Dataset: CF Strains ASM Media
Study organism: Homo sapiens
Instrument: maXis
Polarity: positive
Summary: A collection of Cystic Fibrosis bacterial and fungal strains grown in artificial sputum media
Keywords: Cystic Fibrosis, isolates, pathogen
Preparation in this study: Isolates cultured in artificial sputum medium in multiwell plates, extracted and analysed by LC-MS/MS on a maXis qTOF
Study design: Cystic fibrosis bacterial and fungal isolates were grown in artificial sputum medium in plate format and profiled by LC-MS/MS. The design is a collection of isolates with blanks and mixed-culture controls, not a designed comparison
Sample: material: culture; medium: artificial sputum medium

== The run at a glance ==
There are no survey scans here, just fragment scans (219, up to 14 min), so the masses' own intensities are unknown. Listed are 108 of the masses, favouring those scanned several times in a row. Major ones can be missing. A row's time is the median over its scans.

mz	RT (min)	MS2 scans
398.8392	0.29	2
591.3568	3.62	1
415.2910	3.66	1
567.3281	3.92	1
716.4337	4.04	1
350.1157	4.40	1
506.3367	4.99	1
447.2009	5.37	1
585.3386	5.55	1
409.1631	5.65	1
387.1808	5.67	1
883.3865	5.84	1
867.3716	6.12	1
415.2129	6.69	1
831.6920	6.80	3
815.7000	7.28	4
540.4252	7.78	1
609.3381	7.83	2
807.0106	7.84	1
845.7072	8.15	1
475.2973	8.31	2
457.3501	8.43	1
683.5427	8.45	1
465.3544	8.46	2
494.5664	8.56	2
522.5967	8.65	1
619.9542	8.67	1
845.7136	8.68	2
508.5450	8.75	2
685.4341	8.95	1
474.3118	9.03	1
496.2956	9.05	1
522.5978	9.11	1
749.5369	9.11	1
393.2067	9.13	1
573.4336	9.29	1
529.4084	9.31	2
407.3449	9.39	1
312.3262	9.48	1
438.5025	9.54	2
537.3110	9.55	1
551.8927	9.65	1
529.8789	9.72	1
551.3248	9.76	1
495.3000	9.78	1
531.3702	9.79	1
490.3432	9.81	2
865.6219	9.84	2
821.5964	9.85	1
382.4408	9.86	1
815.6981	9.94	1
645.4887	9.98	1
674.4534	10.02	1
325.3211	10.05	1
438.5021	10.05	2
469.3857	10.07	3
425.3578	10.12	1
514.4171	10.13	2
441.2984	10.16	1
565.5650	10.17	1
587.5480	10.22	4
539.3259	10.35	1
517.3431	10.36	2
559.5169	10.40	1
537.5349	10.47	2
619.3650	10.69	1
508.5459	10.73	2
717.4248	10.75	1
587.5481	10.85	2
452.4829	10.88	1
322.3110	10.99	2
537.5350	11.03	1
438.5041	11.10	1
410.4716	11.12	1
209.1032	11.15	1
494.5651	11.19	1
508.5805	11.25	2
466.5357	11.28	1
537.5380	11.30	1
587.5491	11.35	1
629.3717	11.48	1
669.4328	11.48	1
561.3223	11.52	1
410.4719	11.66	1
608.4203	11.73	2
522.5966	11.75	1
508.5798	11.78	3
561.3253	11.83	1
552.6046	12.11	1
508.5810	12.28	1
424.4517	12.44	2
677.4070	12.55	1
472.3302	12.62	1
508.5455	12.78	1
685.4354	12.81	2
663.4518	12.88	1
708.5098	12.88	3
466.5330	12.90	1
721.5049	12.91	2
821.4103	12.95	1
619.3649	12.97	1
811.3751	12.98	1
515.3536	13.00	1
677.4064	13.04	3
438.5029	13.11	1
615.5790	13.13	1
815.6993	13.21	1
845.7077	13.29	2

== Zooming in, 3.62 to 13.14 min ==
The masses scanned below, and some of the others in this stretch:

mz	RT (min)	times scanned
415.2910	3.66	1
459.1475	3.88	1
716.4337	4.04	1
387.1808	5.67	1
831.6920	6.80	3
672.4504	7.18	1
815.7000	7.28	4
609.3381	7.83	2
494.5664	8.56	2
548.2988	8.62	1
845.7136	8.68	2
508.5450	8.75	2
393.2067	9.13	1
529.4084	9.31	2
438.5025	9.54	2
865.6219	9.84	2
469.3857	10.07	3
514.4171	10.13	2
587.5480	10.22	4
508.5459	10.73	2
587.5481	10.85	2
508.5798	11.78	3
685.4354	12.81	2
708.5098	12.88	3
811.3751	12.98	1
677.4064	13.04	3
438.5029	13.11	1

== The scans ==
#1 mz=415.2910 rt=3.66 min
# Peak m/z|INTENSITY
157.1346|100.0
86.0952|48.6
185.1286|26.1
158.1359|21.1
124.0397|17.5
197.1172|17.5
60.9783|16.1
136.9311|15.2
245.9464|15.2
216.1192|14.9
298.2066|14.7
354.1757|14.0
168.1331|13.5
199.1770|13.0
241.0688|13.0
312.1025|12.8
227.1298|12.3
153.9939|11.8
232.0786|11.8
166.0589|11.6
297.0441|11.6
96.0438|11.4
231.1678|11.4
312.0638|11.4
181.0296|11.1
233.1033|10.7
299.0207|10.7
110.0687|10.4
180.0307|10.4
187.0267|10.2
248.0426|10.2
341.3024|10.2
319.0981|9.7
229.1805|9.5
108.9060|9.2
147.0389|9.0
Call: Small ions: 157.1346 C8H17N2O+, 86.0952 C5H12N+.

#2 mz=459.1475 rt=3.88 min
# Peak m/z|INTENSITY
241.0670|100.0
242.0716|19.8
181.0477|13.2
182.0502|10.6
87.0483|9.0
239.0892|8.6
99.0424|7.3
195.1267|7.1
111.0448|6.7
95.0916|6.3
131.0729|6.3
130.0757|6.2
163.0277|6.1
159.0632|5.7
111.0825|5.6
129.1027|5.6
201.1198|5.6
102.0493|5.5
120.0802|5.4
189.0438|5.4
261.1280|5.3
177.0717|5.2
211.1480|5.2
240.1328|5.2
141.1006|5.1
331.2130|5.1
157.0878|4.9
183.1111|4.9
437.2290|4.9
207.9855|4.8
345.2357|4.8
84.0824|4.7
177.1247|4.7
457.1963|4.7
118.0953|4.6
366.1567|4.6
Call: Tentative composition C18H28NaO12+. This scan alone may not settle the call.
Peak formulas, by exact mass: 99.0424 C3H8NaO2+; 111.0448 C6H7O2+; 159.0632 C5H12NaO4+; 177.1247 C10H18NaO+; 181.0477 C7H10NaO4+; 211.1480 C16H19+; 239.0892 C10H16NaO5+; 241.0670 C9H14NaO6+

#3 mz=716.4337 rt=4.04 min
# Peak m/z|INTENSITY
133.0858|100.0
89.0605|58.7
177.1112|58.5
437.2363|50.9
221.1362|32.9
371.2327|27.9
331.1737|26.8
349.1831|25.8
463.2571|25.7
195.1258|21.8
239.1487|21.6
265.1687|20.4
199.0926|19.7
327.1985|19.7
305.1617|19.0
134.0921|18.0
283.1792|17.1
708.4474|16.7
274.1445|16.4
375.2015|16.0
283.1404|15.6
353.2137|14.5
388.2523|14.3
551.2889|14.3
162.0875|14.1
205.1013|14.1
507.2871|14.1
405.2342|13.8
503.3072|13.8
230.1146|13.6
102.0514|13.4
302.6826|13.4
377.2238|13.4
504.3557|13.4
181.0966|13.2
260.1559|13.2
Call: Tentative composition C36H58N7O8+. The call may need more than this one scan.
Peak formulas, by exact mass: 162.0875 C5H12N3O3+; 181.0966 C9H13N2O2+; 205.1013 C16H13+; 265.1687 C18H21N2+; 274.1445 C16H20NO3+; 327.1985 C10H27N6O6+; 371.2327 C22H31N2O3+; 405.2342 C17H33N4O7+; 503.3072 C23H43N4O8+

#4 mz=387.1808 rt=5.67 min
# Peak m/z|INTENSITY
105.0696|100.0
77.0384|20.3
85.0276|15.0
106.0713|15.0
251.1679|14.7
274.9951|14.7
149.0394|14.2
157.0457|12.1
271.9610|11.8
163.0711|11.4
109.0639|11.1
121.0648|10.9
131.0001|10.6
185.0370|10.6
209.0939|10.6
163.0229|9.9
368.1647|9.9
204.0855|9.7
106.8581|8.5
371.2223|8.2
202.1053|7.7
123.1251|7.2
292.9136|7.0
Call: [M+H]+ of C22H26O6; best candidate, uncertain: Cc1ccc(C2OC3COC(c4ccc(C)cc4)OC3C(C(O)CO)O2)cc1.
Peak formulas, by exact mass: 77.0384 C6H5+; 85.0276 C4H5O2+; 105.0696 C8H9+; 109.0639 C7H9O+; 121.0648 C8H9O+; 163.0229 C5H7O6+
Candidates for C22H26O6 [M+H]+, with the chance of each: Cc1ccc(C2OC3COC(c4ccc(C)cc4)OC3C(C(O)CO)O2)cc1 0.58; other 0.42

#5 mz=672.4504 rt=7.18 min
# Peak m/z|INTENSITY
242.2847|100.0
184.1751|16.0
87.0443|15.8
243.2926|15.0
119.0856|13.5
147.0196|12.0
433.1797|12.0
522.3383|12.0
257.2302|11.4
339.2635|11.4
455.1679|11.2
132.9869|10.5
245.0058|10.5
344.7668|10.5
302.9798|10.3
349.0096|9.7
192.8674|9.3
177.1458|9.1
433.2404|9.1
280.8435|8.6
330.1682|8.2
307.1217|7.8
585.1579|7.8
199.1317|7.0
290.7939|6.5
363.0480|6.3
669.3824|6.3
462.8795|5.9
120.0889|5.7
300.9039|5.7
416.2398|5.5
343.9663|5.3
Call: Small ions: 119.0856 C9H11+, 87.0443 C4H7O2+.

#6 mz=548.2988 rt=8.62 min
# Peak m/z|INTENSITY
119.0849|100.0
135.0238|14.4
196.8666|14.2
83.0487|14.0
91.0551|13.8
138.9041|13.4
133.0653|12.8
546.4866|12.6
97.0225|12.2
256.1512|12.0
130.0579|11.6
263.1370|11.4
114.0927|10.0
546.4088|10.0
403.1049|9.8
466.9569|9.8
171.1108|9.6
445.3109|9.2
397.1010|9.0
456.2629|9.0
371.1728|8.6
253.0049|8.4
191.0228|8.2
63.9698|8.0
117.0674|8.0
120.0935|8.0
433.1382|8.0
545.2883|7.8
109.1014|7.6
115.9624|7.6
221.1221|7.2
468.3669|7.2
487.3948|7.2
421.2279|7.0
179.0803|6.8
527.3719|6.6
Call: Small ions: 114.0927 C6H12NO+, 109.1014 C8H13+, 91.0551 C7H7+.

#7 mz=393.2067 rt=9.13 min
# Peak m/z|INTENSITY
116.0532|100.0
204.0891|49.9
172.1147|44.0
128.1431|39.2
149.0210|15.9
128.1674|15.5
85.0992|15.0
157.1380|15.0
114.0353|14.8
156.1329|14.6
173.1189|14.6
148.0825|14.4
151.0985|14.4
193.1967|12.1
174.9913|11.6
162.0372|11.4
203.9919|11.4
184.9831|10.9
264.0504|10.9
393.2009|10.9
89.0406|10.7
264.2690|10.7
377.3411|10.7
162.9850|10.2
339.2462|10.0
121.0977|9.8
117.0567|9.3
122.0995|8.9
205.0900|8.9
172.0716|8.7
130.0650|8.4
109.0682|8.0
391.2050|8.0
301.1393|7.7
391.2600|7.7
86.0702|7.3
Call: Small ions: 130.0650 C9H8N+, 128.1431 C8H18N+, 86.0702 C3H8N3+.

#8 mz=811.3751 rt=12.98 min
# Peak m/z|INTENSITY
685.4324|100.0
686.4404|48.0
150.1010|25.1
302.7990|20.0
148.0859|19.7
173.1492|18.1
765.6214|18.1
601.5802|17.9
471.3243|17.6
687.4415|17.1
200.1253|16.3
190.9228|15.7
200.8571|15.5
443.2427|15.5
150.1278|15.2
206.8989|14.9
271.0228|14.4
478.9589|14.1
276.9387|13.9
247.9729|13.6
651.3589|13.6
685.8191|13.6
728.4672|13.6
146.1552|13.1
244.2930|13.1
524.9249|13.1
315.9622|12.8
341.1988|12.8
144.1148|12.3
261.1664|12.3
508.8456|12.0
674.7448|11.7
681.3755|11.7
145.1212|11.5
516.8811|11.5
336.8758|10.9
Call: Small ions: 150.1278 C10H16N+, 146.1552 C8H20NO+.

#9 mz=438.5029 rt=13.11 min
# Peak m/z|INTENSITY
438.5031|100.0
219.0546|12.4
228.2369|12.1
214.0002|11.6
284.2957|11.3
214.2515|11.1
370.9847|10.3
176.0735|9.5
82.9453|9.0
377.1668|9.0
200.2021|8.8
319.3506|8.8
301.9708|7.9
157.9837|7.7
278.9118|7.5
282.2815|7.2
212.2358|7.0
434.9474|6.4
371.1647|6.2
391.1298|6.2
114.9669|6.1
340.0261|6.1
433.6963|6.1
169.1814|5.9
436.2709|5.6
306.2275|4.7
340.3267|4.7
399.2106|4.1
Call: Tentative composition C30H64N+.

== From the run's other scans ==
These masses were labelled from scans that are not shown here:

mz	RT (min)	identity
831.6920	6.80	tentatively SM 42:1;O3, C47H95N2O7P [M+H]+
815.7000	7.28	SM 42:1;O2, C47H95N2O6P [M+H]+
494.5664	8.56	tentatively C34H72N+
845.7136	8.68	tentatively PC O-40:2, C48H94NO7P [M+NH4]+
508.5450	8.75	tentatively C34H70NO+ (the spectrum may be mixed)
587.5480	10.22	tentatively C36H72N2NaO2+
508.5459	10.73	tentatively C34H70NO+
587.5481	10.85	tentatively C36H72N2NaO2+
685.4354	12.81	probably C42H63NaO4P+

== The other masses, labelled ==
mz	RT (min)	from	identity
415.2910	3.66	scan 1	not assigned
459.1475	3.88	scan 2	tentatively C18H28NaO12+
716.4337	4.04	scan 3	tentatively C36H58N7O8+
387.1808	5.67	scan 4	tentatively Cc1ccc(C2OC3COC(c4ccc(C)cc4)OC3C(C(O)CO)O2)cc1, C22H26O6 [M+H]+
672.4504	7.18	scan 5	not assigned
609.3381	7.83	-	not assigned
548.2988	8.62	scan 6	not assigned
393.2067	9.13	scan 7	not assigned
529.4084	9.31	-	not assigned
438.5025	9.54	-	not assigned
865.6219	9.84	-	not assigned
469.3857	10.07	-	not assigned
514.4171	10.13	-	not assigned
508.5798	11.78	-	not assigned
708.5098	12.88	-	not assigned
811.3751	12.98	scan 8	not assigned
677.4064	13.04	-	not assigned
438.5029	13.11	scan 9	tentatively C30H64N+